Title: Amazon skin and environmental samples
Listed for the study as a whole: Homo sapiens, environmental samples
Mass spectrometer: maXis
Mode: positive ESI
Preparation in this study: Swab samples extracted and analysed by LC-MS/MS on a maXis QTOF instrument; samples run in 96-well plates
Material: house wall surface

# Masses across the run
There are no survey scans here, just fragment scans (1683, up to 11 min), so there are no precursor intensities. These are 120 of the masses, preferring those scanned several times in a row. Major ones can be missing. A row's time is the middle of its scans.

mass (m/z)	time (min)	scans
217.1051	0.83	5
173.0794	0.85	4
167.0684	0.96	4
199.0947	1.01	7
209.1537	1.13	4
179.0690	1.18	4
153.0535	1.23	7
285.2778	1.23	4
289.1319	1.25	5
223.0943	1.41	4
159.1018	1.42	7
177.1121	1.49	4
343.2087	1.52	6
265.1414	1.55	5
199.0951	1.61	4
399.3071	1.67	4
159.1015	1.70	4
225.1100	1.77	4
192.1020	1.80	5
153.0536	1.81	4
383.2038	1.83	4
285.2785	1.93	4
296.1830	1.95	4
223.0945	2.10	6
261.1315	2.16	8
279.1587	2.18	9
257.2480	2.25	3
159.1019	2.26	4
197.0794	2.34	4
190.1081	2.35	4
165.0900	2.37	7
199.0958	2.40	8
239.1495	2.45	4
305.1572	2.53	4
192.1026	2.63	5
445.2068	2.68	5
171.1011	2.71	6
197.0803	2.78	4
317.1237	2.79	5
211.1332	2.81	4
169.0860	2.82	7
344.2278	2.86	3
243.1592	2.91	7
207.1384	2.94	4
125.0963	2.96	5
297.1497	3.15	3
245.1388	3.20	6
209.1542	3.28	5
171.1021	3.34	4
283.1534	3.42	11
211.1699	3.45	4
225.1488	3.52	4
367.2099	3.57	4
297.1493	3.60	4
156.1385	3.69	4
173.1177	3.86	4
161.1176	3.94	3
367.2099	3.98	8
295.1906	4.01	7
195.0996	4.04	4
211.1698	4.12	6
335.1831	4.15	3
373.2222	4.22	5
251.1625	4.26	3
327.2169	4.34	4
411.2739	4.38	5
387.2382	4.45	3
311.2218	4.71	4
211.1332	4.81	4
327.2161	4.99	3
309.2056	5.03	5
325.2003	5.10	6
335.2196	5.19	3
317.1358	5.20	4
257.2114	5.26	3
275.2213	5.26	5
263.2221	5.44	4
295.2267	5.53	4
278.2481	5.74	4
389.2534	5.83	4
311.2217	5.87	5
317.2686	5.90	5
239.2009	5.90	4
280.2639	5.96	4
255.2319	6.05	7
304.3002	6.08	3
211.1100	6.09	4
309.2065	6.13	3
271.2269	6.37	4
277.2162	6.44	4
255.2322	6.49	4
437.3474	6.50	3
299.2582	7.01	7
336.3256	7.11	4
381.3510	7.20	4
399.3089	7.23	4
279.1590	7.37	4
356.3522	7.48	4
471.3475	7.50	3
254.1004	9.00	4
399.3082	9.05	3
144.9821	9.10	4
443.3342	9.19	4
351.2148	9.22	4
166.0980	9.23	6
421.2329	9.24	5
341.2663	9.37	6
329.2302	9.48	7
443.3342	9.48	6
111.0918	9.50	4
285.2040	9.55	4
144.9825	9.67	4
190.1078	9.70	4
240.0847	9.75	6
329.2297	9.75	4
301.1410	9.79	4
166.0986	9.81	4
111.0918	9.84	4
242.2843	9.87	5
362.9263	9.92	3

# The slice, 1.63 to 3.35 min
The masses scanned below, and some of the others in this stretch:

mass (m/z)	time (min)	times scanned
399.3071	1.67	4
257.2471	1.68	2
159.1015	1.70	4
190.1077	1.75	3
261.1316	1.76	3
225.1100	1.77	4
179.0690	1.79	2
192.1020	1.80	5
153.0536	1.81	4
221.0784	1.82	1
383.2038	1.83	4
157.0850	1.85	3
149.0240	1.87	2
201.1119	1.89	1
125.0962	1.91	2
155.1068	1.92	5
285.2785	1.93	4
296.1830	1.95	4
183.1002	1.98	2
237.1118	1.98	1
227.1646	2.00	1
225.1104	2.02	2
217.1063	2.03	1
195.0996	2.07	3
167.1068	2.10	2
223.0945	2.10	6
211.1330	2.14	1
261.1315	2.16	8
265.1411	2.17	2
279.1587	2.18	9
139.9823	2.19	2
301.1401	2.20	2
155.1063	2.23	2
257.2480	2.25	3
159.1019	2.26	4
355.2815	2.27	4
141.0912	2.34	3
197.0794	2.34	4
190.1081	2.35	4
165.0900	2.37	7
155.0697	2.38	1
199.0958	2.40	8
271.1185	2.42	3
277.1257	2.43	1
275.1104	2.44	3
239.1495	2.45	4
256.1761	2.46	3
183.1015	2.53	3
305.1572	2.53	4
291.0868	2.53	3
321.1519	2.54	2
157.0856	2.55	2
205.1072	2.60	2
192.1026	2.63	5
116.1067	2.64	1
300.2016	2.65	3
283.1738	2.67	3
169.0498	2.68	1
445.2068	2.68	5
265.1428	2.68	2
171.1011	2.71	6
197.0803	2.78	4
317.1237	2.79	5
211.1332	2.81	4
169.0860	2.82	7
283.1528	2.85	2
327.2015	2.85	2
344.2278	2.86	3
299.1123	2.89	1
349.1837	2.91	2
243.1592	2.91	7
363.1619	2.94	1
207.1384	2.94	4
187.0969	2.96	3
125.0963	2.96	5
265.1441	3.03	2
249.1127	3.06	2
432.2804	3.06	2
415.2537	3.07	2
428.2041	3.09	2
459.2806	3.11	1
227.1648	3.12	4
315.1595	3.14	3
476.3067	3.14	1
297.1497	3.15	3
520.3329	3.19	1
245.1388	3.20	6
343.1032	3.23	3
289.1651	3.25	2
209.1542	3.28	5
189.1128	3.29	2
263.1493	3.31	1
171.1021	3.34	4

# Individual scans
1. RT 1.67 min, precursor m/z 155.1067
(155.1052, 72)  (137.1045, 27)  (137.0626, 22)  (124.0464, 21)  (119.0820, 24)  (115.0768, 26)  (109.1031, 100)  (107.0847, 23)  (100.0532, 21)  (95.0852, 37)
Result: Composition C9H15O2+; not identified further.

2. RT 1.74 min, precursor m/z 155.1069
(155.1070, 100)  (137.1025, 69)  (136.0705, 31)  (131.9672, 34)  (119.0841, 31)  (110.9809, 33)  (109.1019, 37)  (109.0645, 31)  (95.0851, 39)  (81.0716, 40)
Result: Composition C9H15O2+; not identified further.

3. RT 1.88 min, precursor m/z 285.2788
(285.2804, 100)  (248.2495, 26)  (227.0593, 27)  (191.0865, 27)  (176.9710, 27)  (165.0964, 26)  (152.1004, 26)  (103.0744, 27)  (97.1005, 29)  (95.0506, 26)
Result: Best ion formula, uncertain: C18H37O2+. Much of the strong signal is not assigned to this ion.

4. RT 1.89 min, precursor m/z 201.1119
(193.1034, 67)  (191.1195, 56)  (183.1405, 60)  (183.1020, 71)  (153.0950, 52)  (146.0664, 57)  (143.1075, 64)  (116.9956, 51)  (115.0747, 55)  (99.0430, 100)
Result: Composition C10H17O4+; not identified further. Much of the strong signal is not assigned to this ion.

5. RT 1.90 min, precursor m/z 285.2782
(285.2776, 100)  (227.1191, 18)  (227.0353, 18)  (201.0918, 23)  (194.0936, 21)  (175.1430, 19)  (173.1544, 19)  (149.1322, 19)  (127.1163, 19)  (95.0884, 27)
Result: Best ion formula, uncertain: C18H37O2+. This scan alone may not settle the call. Much of the strong signal is not assigned to this ion.

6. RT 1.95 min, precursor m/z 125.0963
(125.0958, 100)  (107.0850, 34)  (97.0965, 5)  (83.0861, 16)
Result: Ion C8H13O+, likely [M+H]+ of C8H12O; structure open.
Annotated peaks:
- 83.0861 C6H11+ (C2H2O lost)
- 107.0850 C8H11+ (H2O lost)
- 125.0958 C8H13O+ (precursor)
Candidates for C8H12O [M+H]+, with the chance of each:
- 0.09 1-cyclohex-3-en-1-ylethanone, CC(=O)C1CC=CCC1
- 0.07 5-methylidenehepta-2,6-dien-3-ol, C=CC(=C)CC(O)=CC
- 0.05 1-(2-methylidenecyclopentyl)ethanone, C=C1CCCC1C(C)=O
- 0.04 1-(5-methylcyclopenten-1-yl)ethanone, CC(=O)C1=CCCC1C
- 0.75 other

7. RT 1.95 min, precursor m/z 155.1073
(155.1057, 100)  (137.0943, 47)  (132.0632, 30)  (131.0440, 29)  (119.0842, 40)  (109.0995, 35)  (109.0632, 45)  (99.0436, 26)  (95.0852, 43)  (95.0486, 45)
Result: Composition C9H15O2+; not identified further.

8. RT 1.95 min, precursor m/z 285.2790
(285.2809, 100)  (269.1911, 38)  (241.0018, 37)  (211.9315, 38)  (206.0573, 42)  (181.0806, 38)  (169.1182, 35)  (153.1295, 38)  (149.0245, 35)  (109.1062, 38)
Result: Best ion formula, uncertain: C18H37O2+. Much of the strong signal is not assigned to this ion.

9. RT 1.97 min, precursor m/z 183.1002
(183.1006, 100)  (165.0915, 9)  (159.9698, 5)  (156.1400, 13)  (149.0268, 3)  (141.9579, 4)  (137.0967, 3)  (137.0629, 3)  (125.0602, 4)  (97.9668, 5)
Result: Best ion formula, uncertain: C8H16NaO3+. This scan alone may not settle the call.

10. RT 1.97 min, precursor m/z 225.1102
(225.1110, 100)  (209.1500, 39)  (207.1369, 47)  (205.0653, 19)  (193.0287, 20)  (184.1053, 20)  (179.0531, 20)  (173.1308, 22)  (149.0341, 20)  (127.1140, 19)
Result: Best ion formula, uncertain: C10H18NaO4+. This scan alone may not settle the call. Much of the strong signal is not assigned to this ion.

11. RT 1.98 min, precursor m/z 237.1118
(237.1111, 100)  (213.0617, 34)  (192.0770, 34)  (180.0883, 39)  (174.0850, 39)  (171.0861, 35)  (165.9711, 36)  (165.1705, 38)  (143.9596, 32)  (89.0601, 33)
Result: Best ion formula, uncertain: C13H17O4+. The call may need more than this one scan. Much of the strong signal is not assigned to this ion.

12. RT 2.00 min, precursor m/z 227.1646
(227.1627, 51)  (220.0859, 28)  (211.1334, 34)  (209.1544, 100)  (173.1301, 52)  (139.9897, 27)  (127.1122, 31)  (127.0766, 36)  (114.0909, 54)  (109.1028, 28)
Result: Composition C13H23O3+; not identified further. Much of the strong signal is not assigned to this ion.

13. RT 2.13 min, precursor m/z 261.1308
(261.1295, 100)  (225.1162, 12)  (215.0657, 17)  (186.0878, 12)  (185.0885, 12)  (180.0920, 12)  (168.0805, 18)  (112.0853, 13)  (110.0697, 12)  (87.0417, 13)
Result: Best ion formula, uncertain: C10H22NaO6+. This ion alone may not settle the call. Much of the strong signal is not assigned to this ion.

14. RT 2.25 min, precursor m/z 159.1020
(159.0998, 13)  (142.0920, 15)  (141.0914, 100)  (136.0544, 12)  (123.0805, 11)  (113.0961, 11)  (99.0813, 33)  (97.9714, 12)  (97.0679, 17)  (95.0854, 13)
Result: Composition C8H15O3+; not identified further.
Annotated peaks:
- 95.0854 C7H11+ (CH2O2 + H2O lost)
- 99.0813 C6H11O+ (C2H4O2 lost)
- 113.0961 C7H13O+ (CH2O2 lost)
- 123.0805 C8H11O+ (2 H2O lost)
- 141.0914 C8H13O2+ (H2O lost)
- 159.0998 C8H15O3+ (precursor)

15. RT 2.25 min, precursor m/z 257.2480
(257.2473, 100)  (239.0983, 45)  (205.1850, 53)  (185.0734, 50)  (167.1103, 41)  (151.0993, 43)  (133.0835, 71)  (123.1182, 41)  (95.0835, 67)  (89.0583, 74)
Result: Best ion formula, uncertain: C16H33O2+. Much of the strong signal is not assigned to this ion.

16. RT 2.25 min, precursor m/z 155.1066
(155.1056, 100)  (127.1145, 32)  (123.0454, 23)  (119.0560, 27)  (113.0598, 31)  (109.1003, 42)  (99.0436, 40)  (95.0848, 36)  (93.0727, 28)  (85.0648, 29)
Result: Composition C9H15O2+; not identified further.

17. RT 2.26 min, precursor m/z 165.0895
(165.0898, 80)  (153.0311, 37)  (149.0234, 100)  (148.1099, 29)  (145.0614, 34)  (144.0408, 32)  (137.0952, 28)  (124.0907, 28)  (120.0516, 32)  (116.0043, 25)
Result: Best ion formula, uncertain: C8H14NaO2+. This scan alone may not settle the call. Much of the strong signal is not assigned to this ion.

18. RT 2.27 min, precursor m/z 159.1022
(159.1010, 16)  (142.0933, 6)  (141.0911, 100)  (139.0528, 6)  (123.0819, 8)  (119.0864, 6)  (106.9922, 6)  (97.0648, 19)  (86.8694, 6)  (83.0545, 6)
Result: Composition C8H15O3+; not identified further. This scan alone may not settle the call.
Annotated peaks:
- 97.0648 C6H9O+ (C2H6O2 lost)
- 141.0911 C8H13O2+ (H2O lost)
- 159.1010 C8H15O3+ (precursor)

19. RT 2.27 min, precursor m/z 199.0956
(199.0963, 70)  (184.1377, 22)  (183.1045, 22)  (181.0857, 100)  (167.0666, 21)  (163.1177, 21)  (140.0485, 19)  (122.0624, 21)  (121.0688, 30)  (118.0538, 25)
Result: Best ion formula, uncertain: C10H15O4+. This scan alone may not settle the call. Much of the strong signal is not assigned to this ion.

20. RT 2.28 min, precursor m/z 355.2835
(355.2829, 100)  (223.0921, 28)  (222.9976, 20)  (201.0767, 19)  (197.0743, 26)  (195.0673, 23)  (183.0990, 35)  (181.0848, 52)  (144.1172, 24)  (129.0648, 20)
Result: Best ion formula, uncertain: C21H39O4+. The call may need more than this one scan. Much of the strong signal is not assigned to this ion.

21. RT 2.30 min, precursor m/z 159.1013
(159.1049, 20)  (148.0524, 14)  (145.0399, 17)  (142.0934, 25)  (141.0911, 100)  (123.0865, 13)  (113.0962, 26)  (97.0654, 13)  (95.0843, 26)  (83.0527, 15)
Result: Composition C8H15O3+; not identified further.

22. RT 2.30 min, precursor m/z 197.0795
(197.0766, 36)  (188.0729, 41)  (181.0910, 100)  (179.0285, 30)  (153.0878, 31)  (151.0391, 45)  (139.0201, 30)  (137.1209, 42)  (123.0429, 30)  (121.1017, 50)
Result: Best ion formula, uncertain: C8H14NaO4+. This ion alone may not settle the call. Much of the strong signal is not assigned to this ion.

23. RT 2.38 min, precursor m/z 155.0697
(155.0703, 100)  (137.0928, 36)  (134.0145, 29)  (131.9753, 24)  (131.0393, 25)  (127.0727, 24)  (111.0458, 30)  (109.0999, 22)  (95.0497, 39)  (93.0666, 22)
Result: Best ion formula, uncertain: C8H11O3+. Much of the strong signal is not assigned to this ion.

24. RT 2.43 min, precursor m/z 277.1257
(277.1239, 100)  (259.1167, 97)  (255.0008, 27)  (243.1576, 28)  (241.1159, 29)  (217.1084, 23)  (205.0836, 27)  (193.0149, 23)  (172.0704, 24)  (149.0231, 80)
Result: Unknown.

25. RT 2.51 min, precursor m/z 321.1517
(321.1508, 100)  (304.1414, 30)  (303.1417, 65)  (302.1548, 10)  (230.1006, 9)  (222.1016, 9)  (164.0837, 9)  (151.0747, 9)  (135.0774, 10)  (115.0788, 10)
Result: Mass differences fit H2O to 303.1417.

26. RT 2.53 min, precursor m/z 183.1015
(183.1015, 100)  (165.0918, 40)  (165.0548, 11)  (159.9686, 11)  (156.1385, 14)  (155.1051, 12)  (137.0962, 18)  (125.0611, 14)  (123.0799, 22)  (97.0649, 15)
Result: Ion C10H15O3+, likely [M+H]+ of C10H14O3; structure open.
Annotated peaks:
- 97.0649 C6H9O+ (C4H6O2 lost)
- 123.0799 C8H11O+ (C2H4O2 lost)
- 137.0962 C9H13O+ (CH2O2 lost)
- 165.0918 C10H13O2+ (H2O lost)
- 183.1015 C10H15O3+ (precursor)

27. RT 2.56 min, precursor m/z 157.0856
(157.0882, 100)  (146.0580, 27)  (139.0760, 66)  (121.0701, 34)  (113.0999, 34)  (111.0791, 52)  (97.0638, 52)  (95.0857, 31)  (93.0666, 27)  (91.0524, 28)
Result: Mass differences fit H2O to 139.0760, CH2O2 to 111.0791, C2H4O2 to 97.0638. Low-mass fragments fit 95.0857 C7H11+.

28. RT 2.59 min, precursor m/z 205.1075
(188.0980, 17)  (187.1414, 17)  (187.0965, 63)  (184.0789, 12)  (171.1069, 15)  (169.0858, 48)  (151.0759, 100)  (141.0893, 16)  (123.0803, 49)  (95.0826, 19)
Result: Composition C9H17O5+; not identified further.
Annotated peaks:
- 123.0803 C8H11O+
- 151.0759 C9H11O2+ (3 H2O lost)
- 169.0858 C9H13O3+ (2 H2O lost)
- 187.0965 C9H15O4+ (H2O lost)

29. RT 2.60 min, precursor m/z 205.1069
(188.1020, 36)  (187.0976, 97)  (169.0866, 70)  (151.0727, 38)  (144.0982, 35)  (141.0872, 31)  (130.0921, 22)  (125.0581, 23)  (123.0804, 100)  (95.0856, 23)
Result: Best ion formula, uncertain: C9H17O5+.

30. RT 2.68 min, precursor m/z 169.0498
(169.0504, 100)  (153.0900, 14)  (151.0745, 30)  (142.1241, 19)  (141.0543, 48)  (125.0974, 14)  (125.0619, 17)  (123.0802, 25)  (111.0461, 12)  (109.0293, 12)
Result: Composition C8H9O4+; not identified further.

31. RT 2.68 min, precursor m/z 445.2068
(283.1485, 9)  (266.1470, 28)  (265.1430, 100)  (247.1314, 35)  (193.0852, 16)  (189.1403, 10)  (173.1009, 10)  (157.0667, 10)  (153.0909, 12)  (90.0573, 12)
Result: Composition C21H33O10+; not identified further.
Annotated peaks:
- 153.0909 C9H13O2+
- 193.0852 C11H13O3+
- 247.1314 C15H19O3+
- 265.1430 C15H21O4+
Candidates for C21H32O10 [M+H]+, with the chance of each:
- 0.19 dihydrophaseic acid 4-O-glucoside, CC(C=CC1(O)C2(C)COC1(C)CC(OC1OC(CO)C(O)C(O)C1O)C2)=CC(=O)O
- 0.81 other

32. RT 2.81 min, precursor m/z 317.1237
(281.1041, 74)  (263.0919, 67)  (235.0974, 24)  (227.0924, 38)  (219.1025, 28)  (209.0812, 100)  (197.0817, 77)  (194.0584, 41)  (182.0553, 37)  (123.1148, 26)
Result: Composition C14H21O8+; not identified further. Possibly formed in the source.
Annotated peaks:
- 194.0584 C10H10O4+•
- 197.0817 C10H13O4+
- 209.0812 C11H13O4+
- 219.1025 C13H15O3+
- 227.0924 C11H15O5+ (C3H6O3 lost)
- 235.0974 C13H15O4+
- 263.0919 C14H15O5+ (3 H2O lost)

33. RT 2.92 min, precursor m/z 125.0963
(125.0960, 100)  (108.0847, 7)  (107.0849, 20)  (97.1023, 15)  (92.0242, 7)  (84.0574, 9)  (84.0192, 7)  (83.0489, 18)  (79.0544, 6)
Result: Composition C8H13O+; not identified further.
Annotated peaks:
- 79.0544 C6H7+ (C2H6O lost)
- 83.0489 C5H7O+ (C3H6 lost)
- 107.0849 C8H11+ (H2O lost)
- 125.0960 C8H13O+ (precursor)

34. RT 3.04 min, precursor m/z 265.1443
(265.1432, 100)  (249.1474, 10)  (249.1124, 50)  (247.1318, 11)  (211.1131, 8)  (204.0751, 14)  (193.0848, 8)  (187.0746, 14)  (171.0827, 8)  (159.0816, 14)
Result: Composition C15H21O4+; not identified further.
Annotated peaks:
- 187.0746 C12H11O2+
- 193.0848 C11H13O3+ (C4H8O lost)
- 211.1131 C15H15O+ (3 H2O lost)
- 247.1318 C15H19O3+ (H2O lost)
- 249.1124 C14H17O4+ (CH4 lost)
- 265.1432 C15H21O4+ (precursor)

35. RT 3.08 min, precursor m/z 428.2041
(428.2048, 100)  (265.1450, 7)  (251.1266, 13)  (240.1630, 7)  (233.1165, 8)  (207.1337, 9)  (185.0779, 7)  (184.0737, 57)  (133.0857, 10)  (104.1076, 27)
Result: Low-mass fragments fit 104.1076 C5H14NO+. Tentative formulas, best first: C19H30N3O8+ 0.37.

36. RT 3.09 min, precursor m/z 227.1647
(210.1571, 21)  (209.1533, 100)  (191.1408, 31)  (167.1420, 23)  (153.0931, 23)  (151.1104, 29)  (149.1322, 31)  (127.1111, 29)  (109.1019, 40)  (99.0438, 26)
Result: Ion C13H23O3+, likely [M+H]+ of C13H22O3; structure open.
Annotated peaks:
- 99.0438 C5H7O2+
- 109.1019 C8H13+
- 127.1111 C8H15O+
- 149.1322 C11H17+ (C2H6O3 lost)
- 167.1420 C11H19O+ (C2H4O2 lost)
- 209.1533 C13H21O2+ (H2O lost)

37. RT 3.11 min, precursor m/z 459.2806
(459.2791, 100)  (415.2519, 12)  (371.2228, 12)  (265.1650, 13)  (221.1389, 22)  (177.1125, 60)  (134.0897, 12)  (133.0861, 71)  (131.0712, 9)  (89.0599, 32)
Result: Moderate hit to decaethylene glycol, OCCOCCOCCOCCOCCOCCOCCOCCOCCOCCO; C20H42O11 as [M+H]+. The formula is firmer than the structure.
Annotated peaks:
- 89.0599 C4H9O2+
- 131.0712 C6H11O3+
- 133.0861 C6H13O3+
- 177.1125 C8H17O4+
- 221.1389 C10H21O5+
- 265.1650 C12H25O6+
- 415.2519 C18H39O10+ (C2H4O lost)
- 459.2791 C20H43O11+ (precursor)

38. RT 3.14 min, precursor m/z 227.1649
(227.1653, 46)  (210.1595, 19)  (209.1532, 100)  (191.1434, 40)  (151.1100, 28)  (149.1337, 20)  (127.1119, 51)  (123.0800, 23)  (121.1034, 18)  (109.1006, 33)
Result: Composition C13H23O3+; not identified further.
Annotated peaks:
- 109.1006 C8H13+
- 123.0800 C8H11O+
- 127.1119 C8H15O+
- 191.1434 C13H19O+ (2 H2O lost)
- 209.1532 C13H21O2+ (H2O lost)
- 227.1653 C13H23O3+ (precursor)

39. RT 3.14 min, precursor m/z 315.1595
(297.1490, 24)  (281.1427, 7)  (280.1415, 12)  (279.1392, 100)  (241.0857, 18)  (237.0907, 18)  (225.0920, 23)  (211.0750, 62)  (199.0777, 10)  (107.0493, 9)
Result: Composition C19H23O4+; not identified further.
Annotated peaks:
- 107.0493 C7H7O+
- 211.0750 C14H11O2+
- 225.0920 C15H13O2+ (C4H10O2 lost)
- 237.0907 C16H13O2+
- 241.0857 C15H13O3+ (C4H10O lost)
- 279.1392 C19H19O2+ (2 H2O lost)
- 297.1490 C19H21O3+ (H2O lost)

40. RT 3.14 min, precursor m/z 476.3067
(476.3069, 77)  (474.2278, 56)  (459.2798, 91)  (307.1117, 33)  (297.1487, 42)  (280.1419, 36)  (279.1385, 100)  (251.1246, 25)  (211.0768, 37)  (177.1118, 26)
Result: Elutes with scan 37, and together they fit one molecule, C20H42O11, as [M+H]+ there and [M+NH4]+ here. So this ion is probably C20H46NO11+.

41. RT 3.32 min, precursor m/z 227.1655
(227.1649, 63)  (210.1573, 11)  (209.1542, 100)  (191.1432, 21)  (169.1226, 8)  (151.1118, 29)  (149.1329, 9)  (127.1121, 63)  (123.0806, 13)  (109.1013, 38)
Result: Composition C13H23O3+; not identified further.
Annotated peaks:
- 109.1013 C8H13+
- 123.0806 C8H11O+
- 127.1121 C8H15O+
- 149.1329 C11H17+ (C2H6O3 lost)
- 151.1118 C10H15O+ (C3H8O2 lost)
- 169.1226 C10H17O2+ (C3H6O lost)
- 191.1432 C13H19O+ (2 H2O lost)
- 209.1542 C13H21O2+ (H2O lost)
- 227.1649 C13H23O3+ (precursor)

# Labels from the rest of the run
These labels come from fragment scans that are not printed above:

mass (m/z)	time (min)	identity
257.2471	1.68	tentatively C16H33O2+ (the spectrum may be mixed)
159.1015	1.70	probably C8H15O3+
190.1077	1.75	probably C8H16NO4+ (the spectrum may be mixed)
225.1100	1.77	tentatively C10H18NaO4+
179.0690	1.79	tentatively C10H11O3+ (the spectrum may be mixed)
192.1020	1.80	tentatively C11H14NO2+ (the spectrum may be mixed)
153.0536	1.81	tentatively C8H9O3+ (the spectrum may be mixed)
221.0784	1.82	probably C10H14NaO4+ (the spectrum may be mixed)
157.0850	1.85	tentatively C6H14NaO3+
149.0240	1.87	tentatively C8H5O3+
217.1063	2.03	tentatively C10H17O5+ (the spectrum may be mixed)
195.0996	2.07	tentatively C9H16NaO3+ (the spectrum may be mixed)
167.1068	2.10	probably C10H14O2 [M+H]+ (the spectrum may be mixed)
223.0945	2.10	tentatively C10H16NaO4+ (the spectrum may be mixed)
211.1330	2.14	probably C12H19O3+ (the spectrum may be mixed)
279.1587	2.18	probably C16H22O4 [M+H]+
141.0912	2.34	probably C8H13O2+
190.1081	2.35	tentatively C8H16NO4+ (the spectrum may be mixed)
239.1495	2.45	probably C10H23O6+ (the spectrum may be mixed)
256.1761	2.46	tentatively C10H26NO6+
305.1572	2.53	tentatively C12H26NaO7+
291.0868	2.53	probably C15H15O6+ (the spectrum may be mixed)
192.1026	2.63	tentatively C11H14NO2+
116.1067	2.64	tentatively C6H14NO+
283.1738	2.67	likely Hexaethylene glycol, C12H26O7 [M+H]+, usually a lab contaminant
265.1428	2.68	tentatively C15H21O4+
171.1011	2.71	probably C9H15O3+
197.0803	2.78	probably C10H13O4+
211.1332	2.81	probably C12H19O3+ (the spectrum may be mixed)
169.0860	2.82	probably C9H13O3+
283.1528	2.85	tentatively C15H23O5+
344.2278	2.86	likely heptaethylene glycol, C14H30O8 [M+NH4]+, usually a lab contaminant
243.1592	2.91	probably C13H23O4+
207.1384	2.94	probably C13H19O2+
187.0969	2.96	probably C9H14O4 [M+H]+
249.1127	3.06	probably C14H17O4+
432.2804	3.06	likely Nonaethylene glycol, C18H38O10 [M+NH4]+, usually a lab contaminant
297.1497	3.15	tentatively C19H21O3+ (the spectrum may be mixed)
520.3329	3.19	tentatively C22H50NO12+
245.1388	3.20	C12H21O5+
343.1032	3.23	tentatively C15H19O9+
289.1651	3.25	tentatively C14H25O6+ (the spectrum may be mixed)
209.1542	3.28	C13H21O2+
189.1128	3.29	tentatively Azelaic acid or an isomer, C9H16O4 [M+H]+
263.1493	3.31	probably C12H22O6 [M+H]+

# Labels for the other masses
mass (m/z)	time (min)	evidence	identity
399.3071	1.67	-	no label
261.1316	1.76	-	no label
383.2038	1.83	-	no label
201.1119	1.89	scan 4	probably C10H17O4+ (the spectrum may be mixed)
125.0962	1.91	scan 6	probably C8H12O [M+H]+
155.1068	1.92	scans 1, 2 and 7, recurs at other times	probably C9H15O2+ (perhaps background, or a peak's tail)
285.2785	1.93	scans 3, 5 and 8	tentatively C18H37O2+ (the spectrum may be mixed)
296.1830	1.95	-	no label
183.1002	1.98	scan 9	tentatively C8H16NaO3+
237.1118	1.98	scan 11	tentatively C13H17O4+ (the spectrum may be mixed)
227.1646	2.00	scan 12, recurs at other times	probably C13H23O3+ (the spectrum may be mixed) (perhaps background, or a peak's tail)
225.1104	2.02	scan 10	tentatively C10H18NaO4+ (the spectrum may be mixed)
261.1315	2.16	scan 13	tentatively C10H22NaO6+ (the spectrum may be mixed)
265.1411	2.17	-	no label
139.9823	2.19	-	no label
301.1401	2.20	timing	probably [M+Na]+ of the molecule that gives 279.1587 (C16H22O4)
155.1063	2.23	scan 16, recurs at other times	probably C9H15O2+ (perhaps background, or a peak's tail)
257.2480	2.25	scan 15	tentatively C16H33O2+ (the spectrum may be mixed)
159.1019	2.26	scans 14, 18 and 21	C8H15O3+
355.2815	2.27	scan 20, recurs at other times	tentatively C21H39O4+ (the spectrum may be mixed) (perhaps background, or a peak's tail)
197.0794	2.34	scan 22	tentatively C8H14NaO4+ (the spectrum may be mixed)
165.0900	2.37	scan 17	tentatively C8H14NaO2+ (the spectrum may be mixed)
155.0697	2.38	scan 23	tentatively C8H11O3+ (the spectrum may be mixed)
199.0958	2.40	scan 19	tentatively C10H15O4+ (the spectrum may be mixed)
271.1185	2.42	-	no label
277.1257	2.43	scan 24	no label
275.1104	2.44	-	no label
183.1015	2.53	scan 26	probably C10H14O3 [M+H]+
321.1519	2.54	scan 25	no label
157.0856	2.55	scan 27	no label
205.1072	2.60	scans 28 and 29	C9H17O5+
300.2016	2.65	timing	probably [M+NH4]+ of the molecule that gives 283.1738 (likely Hexaethylene glycol), usually a lab contaminant
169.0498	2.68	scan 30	probably C8H9O4+
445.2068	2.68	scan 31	C21H33O10+
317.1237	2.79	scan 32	C14H21O8+
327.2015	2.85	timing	probably [M+H]+ of the molecule that gives 344.2278 (likely heptaethylene glycol), usually a lab contaminant
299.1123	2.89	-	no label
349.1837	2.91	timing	probably [M+Na]+ of the molecule that gives 344.2278 (likely heptaethylene glycol), usually a lab contaminant
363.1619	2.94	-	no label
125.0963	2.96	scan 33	C8H13O+
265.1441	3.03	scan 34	C15H21O4+
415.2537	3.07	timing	probably [M+H]+ of the molecule that gives 432.2804 (likely Nonaethylene glycol), usually a lab contaminant
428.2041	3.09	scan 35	no label
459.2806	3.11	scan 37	tentatively decaethylene glycol or an isomer, C20H42O11 [M+H]+, usually a lab contaminant
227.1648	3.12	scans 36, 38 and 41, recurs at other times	probably C13H22O3 [M+H]+ (perhaps background, or a peak's tail)
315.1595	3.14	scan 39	C19H23O4+
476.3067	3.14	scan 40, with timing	probably [M+NH4]+ of the molecule that gives 459.2806 (tentatively decaethylene glycol or an isomer), usually a lab contaminant
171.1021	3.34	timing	probably [M+H-H2O]+ of the molecule that gives 189.1128 (tentatively Azelaic acid or an isomer)

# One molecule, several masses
- At 2.18 min, 2 masses probably come from one molecule, C16H22O4: 279.1587 [M+H]+ and 301.1401 [M+Na]+.
- At 2.67 min, 2 masses probably come from one molecule, likely Hexaethylene glycol (C12H26O7), usually a lab contaminant: 283.1738 [M+H]+ and 300.2016 [M+NH4]+.
- At 2.86 min, 3 masses probably come from one molecule, likely heptaethylene glycol (C14H30O8), usually a lab contaminant: 344.2278 [M+NH4]+, 327.2015 [M+H]+ and 349.1837 [M+Na]+.
- At 3.06 min, 2 masses probably come from one molecule, likely Nonaethylene glycol (C18H38O10), usually a lab contaminant: 432.2804 [M+NH4]+ and 415.2537 [M+H]+.
- At 3.11 min, 2 masses probably come from one molecule, tentatively decaethylene glycol or an isomer (C20H42O11), usually a lab contaminant: 459.2806 [M+H]+ and 476.3067 [M+NH4]+.
- At 3.29 min, 2 masses probably come from one molecule, tentatively Azelaic acid or an isomer (C9H16O4): 189.1128 [M+H]+ and 171.1021 [M+H-H2O]+.